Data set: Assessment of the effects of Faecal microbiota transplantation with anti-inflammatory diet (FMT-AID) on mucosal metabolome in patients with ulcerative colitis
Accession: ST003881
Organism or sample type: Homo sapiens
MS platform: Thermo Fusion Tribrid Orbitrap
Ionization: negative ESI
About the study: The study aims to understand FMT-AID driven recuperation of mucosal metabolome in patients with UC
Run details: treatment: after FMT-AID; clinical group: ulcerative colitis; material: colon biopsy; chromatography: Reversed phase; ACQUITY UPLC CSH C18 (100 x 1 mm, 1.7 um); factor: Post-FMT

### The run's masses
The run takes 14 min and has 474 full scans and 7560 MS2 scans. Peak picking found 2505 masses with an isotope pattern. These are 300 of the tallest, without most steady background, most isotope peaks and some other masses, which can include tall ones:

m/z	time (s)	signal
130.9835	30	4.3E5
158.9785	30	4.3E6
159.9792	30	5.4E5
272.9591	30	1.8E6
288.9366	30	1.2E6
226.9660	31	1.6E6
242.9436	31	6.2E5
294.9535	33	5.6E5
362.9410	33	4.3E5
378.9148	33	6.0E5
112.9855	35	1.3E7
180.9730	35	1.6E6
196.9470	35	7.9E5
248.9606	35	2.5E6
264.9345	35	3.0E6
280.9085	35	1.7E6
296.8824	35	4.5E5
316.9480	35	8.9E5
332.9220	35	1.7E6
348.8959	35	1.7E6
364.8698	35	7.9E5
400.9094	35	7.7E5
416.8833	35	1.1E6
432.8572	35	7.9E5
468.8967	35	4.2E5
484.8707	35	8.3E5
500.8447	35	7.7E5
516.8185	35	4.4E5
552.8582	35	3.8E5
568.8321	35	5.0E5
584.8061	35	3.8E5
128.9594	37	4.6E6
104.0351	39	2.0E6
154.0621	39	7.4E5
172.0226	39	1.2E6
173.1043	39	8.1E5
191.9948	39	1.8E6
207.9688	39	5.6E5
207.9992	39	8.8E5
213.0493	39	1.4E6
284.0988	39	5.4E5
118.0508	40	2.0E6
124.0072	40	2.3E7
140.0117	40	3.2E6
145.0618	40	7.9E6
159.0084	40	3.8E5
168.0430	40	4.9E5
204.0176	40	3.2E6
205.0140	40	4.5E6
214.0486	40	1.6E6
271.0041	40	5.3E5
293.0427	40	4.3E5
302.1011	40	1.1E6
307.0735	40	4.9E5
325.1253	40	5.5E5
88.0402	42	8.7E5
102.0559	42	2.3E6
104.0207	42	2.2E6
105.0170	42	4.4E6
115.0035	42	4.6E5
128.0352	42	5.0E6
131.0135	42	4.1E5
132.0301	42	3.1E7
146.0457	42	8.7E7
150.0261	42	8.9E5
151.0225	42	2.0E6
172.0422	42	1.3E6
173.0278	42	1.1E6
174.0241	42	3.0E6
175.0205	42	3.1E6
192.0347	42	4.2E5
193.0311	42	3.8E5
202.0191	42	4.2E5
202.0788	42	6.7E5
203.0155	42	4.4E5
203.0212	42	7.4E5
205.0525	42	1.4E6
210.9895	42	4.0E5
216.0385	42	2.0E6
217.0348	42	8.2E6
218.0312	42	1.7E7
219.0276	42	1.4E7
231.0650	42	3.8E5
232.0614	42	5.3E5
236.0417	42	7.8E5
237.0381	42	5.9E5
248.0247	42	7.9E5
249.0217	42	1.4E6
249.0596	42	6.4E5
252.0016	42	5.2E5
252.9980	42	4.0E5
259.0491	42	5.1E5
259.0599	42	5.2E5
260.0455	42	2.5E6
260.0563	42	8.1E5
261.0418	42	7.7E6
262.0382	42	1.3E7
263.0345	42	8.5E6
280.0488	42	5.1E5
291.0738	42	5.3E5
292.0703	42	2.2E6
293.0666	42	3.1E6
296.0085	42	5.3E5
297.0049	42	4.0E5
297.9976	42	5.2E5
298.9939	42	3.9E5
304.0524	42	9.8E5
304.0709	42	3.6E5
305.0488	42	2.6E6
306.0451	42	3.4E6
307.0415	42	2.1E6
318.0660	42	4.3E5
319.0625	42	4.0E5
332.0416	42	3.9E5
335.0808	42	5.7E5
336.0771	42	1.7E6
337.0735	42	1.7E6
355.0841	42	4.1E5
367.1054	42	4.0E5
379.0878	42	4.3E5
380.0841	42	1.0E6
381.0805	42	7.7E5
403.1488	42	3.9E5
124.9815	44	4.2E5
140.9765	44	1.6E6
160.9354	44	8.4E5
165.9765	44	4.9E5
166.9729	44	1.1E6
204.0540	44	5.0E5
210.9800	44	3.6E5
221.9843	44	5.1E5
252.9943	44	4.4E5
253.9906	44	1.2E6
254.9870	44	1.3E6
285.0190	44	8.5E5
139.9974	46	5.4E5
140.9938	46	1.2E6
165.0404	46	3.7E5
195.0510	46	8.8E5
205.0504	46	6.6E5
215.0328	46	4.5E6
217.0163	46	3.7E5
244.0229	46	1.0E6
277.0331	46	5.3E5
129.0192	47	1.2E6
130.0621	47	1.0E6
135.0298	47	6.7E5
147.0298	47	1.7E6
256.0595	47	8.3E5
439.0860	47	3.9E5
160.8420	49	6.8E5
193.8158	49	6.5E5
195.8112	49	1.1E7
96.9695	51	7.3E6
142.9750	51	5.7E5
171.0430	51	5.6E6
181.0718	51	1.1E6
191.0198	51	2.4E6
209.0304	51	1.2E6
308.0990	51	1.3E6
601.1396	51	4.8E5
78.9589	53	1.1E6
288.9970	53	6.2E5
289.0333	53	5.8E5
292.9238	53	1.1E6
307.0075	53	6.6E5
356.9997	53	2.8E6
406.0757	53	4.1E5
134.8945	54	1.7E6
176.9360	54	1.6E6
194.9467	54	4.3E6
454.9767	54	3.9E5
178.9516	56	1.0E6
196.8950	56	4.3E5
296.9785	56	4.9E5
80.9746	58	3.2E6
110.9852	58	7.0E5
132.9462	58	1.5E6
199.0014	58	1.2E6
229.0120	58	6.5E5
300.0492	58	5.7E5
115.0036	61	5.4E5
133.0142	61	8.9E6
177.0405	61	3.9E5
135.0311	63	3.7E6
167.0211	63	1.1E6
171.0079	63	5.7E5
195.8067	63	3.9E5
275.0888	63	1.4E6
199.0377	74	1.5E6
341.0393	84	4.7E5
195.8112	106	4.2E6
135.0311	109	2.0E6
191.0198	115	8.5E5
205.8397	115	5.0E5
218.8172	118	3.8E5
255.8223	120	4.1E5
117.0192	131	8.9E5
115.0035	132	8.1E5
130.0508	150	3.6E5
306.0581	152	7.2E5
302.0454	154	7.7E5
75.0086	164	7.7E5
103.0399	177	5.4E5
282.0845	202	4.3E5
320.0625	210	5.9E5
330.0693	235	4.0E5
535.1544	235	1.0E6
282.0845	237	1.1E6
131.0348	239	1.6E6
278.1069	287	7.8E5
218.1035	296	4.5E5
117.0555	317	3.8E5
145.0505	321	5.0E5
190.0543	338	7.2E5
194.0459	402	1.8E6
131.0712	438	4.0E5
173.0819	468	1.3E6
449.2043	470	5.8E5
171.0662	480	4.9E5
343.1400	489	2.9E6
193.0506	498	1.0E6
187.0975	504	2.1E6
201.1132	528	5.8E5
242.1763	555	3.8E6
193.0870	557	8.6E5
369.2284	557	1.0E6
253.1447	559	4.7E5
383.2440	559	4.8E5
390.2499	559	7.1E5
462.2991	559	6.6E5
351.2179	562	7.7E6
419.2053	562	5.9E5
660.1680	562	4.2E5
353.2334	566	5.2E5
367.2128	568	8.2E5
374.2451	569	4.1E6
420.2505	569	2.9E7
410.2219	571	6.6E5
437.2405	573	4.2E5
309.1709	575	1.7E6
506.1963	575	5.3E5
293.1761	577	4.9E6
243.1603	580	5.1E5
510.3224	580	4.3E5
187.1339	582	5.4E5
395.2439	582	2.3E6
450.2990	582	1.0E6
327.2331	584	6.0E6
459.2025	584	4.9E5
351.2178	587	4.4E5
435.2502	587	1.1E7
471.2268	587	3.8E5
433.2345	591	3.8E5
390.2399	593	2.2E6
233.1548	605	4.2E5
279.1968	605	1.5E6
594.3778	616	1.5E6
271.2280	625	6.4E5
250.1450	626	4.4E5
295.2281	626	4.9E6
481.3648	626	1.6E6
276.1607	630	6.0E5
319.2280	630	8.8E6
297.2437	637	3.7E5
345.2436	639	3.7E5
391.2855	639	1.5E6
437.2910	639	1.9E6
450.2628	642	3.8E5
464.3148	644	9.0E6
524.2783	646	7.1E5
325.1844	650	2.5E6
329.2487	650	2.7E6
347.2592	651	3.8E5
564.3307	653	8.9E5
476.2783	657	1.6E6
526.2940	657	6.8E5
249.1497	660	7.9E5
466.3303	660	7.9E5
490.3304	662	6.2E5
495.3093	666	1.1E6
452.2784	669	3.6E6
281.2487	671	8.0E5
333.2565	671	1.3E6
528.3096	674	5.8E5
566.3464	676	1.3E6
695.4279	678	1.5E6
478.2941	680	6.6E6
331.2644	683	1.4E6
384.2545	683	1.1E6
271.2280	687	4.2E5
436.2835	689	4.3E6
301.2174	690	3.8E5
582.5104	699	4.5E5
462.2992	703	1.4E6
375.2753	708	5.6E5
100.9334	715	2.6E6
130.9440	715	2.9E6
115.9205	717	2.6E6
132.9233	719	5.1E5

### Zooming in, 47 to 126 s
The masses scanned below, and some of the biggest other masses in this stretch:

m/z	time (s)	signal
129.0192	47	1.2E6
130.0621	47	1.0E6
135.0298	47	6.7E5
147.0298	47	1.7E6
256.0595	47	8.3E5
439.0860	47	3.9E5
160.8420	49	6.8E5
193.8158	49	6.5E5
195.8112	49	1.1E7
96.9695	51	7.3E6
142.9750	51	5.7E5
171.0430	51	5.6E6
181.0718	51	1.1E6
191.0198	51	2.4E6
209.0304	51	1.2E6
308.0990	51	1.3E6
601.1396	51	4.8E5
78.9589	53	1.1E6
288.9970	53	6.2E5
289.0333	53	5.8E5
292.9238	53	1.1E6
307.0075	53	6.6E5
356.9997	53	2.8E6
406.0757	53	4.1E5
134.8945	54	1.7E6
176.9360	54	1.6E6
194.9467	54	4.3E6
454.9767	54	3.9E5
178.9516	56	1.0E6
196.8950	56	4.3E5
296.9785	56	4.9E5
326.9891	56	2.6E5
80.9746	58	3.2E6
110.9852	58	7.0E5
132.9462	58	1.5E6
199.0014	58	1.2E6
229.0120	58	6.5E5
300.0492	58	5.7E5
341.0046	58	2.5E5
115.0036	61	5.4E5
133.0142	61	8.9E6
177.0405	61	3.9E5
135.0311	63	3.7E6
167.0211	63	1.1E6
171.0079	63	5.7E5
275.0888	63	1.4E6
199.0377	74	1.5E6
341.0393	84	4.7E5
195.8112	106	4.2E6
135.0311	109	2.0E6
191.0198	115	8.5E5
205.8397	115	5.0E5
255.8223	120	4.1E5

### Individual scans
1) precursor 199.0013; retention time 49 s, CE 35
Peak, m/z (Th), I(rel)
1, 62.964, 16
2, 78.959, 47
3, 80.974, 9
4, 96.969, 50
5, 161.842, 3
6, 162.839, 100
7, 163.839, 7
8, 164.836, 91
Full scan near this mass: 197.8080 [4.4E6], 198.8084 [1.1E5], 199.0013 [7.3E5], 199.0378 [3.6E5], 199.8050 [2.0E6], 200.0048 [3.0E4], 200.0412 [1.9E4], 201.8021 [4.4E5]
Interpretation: Ion formula C4H8O7P-; adduct and structure open. This scan alone may not settle the call. Much of the strong signal is not assigned to this ion.

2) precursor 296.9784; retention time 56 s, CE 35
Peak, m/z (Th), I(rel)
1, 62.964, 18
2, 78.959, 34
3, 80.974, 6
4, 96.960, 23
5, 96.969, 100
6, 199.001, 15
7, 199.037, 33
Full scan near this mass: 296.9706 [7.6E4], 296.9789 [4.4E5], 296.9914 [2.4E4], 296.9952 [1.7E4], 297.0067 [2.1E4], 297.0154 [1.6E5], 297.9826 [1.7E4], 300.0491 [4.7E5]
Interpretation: C4H11O11P2-; most likely C4H12O11P2 as [M-H]-. No structure assigned.
Ranked candidates for C4H12O11P2 [M-H]-:
- 0.14 O=P(O)(O)OCC(O)C(O)C(O)OP(=O)(O)O (in silico)
- 0.11 O=P(O)(O)OP(=O)(O)OC(O)C(O)C(O)CO
- 0.03 O=P(O)(O)OCC(O)C(COP(=O)(O)O)OO (in silico)
- 0.72 none of these
Annotated peaks:
- 78.959 O3P-
- 80.974 H2O3P-
- 96.969 H2O4P-
- 199.001 C4H8O7P- (H3PO4 lost)

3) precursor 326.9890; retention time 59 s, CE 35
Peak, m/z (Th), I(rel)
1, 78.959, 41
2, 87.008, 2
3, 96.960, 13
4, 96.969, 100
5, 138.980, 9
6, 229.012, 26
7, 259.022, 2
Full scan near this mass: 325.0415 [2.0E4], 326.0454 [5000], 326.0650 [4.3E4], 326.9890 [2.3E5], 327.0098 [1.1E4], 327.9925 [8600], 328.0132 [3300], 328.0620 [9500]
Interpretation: Ion formula C5H13O12P2-; adduct and structure open.
Annotated peaks:
- 78.959 O3P-
- 96.969 H2O4P-
- 138.980 C2H4O5P-
- 229.012 C5H10O8P- (H3PO4 lost)

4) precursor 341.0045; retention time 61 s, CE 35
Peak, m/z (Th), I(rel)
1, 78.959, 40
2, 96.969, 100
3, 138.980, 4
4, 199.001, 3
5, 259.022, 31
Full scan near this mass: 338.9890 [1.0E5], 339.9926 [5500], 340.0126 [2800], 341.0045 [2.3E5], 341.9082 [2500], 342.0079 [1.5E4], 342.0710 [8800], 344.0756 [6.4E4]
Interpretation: Ion formula C6H15O12P2-; adduct and structure open.
Annotated peaks:
- 78.959 O3P-
- 96.969 H2O4P-
- 259.022 C6H12O9P- (H3O3P lost)

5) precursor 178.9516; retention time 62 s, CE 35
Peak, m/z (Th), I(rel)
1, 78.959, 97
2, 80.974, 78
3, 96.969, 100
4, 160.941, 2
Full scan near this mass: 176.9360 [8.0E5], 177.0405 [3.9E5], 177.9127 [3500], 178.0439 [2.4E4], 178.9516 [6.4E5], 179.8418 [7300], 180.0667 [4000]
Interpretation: Reads as inorganic or metal-containing ion.

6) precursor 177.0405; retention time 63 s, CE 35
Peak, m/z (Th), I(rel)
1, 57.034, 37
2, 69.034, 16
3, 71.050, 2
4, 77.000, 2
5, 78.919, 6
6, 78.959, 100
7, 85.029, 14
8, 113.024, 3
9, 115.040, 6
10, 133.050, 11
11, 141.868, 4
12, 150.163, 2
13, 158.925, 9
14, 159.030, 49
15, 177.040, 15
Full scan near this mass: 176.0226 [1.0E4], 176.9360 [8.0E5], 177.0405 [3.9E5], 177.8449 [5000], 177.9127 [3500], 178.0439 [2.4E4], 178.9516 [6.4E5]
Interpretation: C6H9O6-; most likely C6H10O6 as [M-H]-. No structure assigned. The spectrum may be mixed.
Ranked candidates for C6H10O6 [M-H]-:
- 0.14 2,5-dihydroxyhexanedioic acid, O=C(O)C(O)CCC(O)C(=O)O
- 0.05 2-(2,2-dihydroxyethyl)butanedioic acid, O=C(O)CC(CC(O)O)C(=O)O
- 0.05 O=C(O)CC(CO)C(O)C(=O)O (in silico)
- 0.04 2-hydroxy-3-(2-hydroxyethyl)butanedioic acid, O=C(O)C(O)C(CCO)C(=O)O
- 0.72 none of these
Annotated peaks:
- 57.034 C3H5O-
- 69.034 C4H5O-
- 85.029 C4H5O2- (C2H4O4 lost)
- 115.040 C5H7O3- (CH2O3 lost)
- 133.050 C5H9O4- (CO2 lost)
- 159.030 C6H7O5- (H2O lost)
- 177.040 precursor

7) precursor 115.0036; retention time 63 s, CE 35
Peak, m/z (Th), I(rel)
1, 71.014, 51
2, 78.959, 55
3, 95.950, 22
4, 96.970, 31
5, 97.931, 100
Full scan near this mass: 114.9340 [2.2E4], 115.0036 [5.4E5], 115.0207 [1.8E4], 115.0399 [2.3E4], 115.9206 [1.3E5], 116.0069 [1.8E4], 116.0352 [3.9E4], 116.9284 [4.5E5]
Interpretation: Best ion formula, uncertain: C4H3O4-. Possibly formed in the source. Much of the strong signal is not assigned to this ion.

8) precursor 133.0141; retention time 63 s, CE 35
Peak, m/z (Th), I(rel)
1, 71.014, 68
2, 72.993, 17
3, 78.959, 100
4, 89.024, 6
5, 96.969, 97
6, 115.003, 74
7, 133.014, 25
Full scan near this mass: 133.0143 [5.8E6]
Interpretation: Ion formula C4H5O5-; adduct and structure open. Much of the strong signal is not assigned to this ion. The spectrum may be mixed.

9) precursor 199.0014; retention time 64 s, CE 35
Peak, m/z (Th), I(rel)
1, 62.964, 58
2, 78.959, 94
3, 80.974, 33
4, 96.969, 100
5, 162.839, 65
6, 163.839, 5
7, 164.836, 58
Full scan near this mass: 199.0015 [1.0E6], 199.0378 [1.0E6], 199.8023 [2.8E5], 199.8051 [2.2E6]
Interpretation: [M-H]- of C4H9O7P, probably Erythrose 4-phosphate, O=CC(O)C(O)COP(=O)(O)O. The spectrum may be mixed.
Ranked candidates for C4H9O7P [M-H]-:
- 0.70 Erythrose 4-phosphate, O=CC(O)C(O)COP(=O)(O)O
- 0.30 none of these
Annotated peaks:
- 78.959 O3P- metaphosphate
- 80.974 H2O3P-
- 96.969 H2O4P- dihydrogen phosphate

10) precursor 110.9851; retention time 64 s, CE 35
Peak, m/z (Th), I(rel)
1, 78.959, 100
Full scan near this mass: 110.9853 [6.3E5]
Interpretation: [M-H]- of CH5O4P, probably Methyl dihydrogen phosphate, COP(=O)(O)O. This scan alone may not settle the call. The spectrum may be mixed.
Ranked candidates for CH5O4P [M-H]-:
- 0.77 Methyl dihydrogen phosphate, COP(=O)(O)O
- 0.23 none of these
Annotated peaks:
- 78.959 O3P- metaphosphate

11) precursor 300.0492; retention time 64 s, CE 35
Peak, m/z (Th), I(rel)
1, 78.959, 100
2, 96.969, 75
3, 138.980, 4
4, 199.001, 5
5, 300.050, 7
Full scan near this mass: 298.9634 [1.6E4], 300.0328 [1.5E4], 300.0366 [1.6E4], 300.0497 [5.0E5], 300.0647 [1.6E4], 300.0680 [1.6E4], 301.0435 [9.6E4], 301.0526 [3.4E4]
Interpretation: [M-H]- of C8H16NO9P; best candidate, uncertain: N-Acetyl-D-Glucosamine 6-Phosphate, CC(=O)NC1C(O)OC(COP(=O)(O)O)C(O)C1O. Likely class: Organooxygen compounds.
Ranked candidates for C8H16NO9P [M-H]-:
- 0.61 N-Acetyl-D-Glucosamine 6-Phosphate, CC(=O)NC1C(O)OC(COP(=O)(O)O)C(O)C1O
- 0.07 CC(=O)NC(C=O)C(O)C(O)C(O)COP(=O)(O)O
- 0.32 none of these
Annotated peaks:
- 78.959 O3P-
- 96.969 H2O4P-
- 199.001 C4H8O7P-
- 300.050 precursor

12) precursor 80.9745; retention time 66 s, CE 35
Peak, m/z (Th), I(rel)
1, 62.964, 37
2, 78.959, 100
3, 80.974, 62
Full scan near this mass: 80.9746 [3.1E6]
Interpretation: Ion formula H2O3P-; adduct and structure open. Possibly formed in the source.

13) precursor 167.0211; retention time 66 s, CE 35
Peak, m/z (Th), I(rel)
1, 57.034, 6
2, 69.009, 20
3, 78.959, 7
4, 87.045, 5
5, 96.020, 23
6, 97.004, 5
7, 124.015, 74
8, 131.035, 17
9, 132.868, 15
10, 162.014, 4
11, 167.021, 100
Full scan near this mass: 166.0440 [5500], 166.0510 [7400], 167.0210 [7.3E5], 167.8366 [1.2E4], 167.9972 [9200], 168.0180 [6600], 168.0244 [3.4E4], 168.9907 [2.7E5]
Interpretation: Uric acid, O=c1[nH]c(=O)c2[nH]c(O)nc2[nH]1; C5H4N4O3, [M-H]-. No standard was run. Likely class: Imidazopyrimidines.
Ranked candidates for C5H4N4O3 [M-H]-:
- 0.91 Uric acid, O=c1[nH]c(=O)c2[nH]c(O)nc2[nH]1
- 0.09 none of these
Annotated peaks:
- 69.009 C2HN2O- (C3H2N2O2 lost)
- 96.020 C3H2N3O- (C2HNO2 lost)
- 97.004 C3HN2O2- (C2H2N2O lost)
- 124.015 C4H2N3O2- (HNCO lost)
- 167.021 precursor

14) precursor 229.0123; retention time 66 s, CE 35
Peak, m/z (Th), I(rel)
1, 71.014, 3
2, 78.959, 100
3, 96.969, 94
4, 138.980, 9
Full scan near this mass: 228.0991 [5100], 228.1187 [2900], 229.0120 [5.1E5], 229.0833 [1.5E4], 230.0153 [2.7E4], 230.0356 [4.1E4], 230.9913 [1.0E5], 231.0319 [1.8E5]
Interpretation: [M-H]- of C5H11O8P; best candidate, uncertain: Ribose-5-phosphate, O=CC(O)C(O)C(O)COP(=O)(O)O.
Ranked candidates for C5H11O8P [M-H]-:
- 0.59 Ribose-5-phosphate, O=CC(O)C(O)C(O)COP(=O)(O)O
- 0.08 Ribose 5-phosphate, O=P(O)(O)OCC1OC(O)C(O)C1O
- 0.33 none of these
Annotated peaks:
- 78.959 O3P-
- 96.969 H2O4P-
- 138.980 C2H4O5P- (C3H6O3 lost)

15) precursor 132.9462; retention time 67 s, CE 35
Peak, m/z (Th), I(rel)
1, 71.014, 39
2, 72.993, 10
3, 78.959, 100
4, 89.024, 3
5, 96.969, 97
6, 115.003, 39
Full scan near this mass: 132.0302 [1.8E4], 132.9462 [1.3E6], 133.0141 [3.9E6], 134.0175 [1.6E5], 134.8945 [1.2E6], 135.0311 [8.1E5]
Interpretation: Reads as inorganic or metal-containing ion. The spectrum may be mixed.

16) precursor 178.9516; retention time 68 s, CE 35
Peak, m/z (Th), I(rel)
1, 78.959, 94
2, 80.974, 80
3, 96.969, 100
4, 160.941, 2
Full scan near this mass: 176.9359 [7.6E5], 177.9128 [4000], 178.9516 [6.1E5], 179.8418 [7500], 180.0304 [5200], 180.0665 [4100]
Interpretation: Reads as inorganic or metal-containing ion.

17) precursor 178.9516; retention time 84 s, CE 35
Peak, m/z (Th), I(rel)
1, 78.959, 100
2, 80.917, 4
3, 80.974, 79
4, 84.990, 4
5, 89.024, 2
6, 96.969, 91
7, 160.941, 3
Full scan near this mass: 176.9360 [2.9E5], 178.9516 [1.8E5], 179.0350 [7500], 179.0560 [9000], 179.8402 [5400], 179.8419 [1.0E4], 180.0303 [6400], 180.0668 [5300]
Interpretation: Reads as inorganic or metal-containing ion.

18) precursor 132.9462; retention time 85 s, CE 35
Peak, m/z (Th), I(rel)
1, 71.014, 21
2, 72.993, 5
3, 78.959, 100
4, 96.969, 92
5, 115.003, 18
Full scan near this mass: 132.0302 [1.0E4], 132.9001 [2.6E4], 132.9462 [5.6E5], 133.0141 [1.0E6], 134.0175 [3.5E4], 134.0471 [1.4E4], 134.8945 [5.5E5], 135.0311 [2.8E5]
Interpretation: Reads as inorganic or metal-containing ion. The spectrum may be mixed.

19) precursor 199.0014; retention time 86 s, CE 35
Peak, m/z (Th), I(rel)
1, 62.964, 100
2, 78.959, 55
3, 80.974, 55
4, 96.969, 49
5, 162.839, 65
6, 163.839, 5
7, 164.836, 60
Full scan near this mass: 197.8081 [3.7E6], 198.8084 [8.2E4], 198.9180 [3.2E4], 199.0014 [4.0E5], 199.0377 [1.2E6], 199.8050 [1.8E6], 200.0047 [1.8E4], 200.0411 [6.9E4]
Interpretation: [M-H]- of C4H9O7P; best candidate, uncertain: Erythrose 4-phosphate, O=CC(O)C(O)COP(=O)(O)O. The spectrum may be mixed.
Ranked candidates for C4H9O7P [M-H]-:
- 0.68 Erythrose 4-phosphate, O=CC(O)C(O)COP(=O)(O)O
- 0.32 none of these
Annotated peaks:
- 78.959 O3P-
- 80.974 H2O3P-
- 96.969 H2O4P-

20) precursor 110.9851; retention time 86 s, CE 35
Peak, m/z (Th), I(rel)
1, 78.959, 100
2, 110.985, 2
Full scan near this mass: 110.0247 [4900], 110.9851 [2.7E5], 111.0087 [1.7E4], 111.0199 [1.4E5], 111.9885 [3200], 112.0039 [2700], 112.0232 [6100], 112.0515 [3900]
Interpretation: [M-H]- of CH5O4P, probably Methyl dihydrogen phosphate, COP(=O)(O)O.
Ranked candidates for CH5O4P [M-H]-:
- 0.75 Methyl dihydrogen phosphate, COP(=O)(O)O
- 0.25 none of these
Annotated peaks:
- 78.959 O3P- metaphosphate
- 110.985 precursor

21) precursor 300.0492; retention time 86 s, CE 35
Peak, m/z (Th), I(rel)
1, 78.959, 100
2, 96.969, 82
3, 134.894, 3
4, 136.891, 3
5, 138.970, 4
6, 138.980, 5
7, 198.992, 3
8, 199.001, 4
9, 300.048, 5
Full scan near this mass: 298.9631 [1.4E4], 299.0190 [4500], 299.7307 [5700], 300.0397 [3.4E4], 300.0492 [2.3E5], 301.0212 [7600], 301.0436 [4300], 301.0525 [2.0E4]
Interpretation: [M-H]- of C8H16NO9P; best candidate, uncertain: N-Acetyl-D-Glucosamine 6-Phosphate, CC(=O)NC1C(O)OC(COP(=O)(O)O)C(O)C1O. Likely class: Organooxygen compounds.
Ranked candidates for C8H16NO9P [M-H]-:
- 0.61 N-Acetyl-D-Glucosamine 6-Phosphate, CC(=O)NC1C(O)OC(COP(=O)(O)O)C(O)C1O
- 0.07 CC(=O)NC(C=O)C(O)C(O)C(O)COP(=O)(O)O
- 0.32 none of these
Annotated peaks:
- 78.959 O3P-
- 96.969 H2O4P-
- 138.980 C2H4O5P-
- 199.001 C4H8O7P-
- 300.048 precursor

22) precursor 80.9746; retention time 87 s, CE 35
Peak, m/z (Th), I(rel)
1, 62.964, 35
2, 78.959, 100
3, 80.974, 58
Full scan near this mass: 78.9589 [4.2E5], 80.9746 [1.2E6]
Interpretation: Ion formula H2O3P-; adduct and structure open. Possibly formed in the source.

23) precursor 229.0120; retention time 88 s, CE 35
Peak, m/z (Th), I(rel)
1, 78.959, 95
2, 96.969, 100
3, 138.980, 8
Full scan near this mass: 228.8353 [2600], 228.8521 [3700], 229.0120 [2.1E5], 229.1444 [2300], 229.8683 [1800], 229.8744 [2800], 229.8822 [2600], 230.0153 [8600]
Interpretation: [M-H]- of C5H11O8P; best candidate, uncertain: Ribose-5-phosphate, O=CC(O)C(O)C(O)COP(=O)(O)O.
Ranked candidates for C5H11O8P [M-H]-:
- 0.59 Ribose-5-phosphate, O=CC(O)C(O)C(O)COP(=O)(O)O
- 0.08 Ribose 5-phosphate, O=P(O)(O)OCC1OC(O)C(O)C1O
- 0.33 none of these
Annotated peaks:
- 78.959 O3P-
- 96.969 H2O4P-
- 138.980 C2H4O5P- (C3H6O3 lost)

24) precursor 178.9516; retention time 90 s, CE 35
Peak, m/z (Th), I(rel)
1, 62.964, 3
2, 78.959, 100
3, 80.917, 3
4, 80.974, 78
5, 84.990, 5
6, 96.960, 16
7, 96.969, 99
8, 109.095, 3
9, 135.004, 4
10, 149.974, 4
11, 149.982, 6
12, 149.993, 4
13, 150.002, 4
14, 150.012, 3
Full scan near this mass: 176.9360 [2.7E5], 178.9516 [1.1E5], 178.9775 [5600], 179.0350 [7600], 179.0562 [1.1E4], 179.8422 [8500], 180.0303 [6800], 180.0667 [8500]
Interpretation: Reads as inorganic or metal-containing ion.

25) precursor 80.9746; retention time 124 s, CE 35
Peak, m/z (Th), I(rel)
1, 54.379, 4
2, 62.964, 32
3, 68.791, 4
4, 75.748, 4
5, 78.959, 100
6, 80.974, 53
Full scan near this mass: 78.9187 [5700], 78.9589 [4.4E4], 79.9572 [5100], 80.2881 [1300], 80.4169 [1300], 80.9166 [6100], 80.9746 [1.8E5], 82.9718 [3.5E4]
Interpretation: Ion formula H2O3P-; adduct and structure open. Possibly formed in the source.

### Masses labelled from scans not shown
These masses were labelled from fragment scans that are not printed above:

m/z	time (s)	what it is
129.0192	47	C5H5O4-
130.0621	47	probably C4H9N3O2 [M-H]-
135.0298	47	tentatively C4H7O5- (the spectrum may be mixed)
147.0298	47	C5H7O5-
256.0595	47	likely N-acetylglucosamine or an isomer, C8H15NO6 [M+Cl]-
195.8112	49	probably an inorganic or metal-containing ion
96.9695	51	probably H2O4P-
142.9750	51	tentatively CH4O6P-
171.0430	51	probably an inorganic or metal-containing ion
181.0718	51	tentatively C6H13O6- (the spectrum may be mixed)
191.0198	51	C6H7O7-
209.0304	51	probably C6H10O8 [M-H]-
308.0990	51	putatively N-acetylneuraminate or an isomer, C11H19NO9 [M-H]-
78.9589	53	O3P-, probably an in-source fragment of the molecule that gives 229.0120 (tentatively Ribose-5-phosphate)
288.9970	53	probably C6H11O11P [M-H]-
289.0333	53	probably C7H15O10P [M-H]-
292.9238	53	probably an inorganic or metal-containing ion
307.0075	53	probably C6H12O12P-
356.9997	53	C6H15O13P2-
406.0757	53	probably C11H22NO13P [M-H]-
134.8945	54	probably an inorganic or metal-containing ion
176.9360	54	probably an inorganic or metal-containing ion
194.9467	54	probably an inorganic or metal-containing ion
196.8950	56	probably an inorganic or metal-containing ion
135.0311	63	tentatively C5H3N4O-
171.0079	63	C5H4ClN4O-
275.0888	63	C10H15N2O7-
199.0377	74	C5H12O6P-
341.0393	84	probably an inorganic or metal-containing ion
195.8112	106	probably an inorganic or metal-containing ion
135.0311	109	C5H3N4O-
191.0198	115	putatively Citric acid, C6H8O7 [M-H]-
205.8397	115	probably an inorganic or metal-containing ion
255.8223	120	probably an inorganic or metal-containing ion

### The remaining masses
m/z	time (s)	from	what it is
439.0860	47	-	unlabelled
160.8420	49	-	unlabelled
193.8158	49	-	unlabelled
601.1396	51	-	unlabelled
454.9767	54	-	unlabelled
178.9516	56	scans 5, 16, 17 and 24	probably an inorganic or metal-containing ion
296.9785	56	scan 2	probably C4H12O11P2 [M-H]-
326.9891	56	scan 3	C5H13O12P2-
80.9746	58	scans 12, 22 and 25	probably H2O3P-
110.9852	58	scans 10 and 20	likely Methyl dihydrogen phosphate, CH5O4P [M-H]- (the spectrum may be mixed)
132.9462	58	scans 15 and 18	probably an inorganic or metal-containing ion
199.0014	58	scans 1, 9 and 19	likely Erythrose 4-phosphate, C4H9O7P [M-H]- (the spectrum may be mixed)
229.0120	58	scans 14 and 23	tentatively Ribose-5-phosphate, C5H11O8P [M-H]-
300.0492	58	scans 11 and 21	tentatively N-Acetyl-D-Glucosamine 6-Phosphate, C8H16NO9P [M-H]-
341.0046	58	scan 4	C6H15O12P2-
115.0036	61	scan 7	tentatively C4H3O4- (the spectrum may be mixed)
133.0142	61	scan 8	probably C4H5O5- (the spectrum may be mixed)
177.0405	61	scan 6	probably C6H10O6 [M-H]- (the spectrum may be mixed)
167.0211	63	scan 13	Uric acid, C5H4N4O3 [M-H]-

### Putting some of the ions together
- At 58 s, 2 masses probably come from one molecule, tentatively Ribose-5-phosphate (C5H11O8P): 229.0120 [M-H]- and 78.9589 fragment.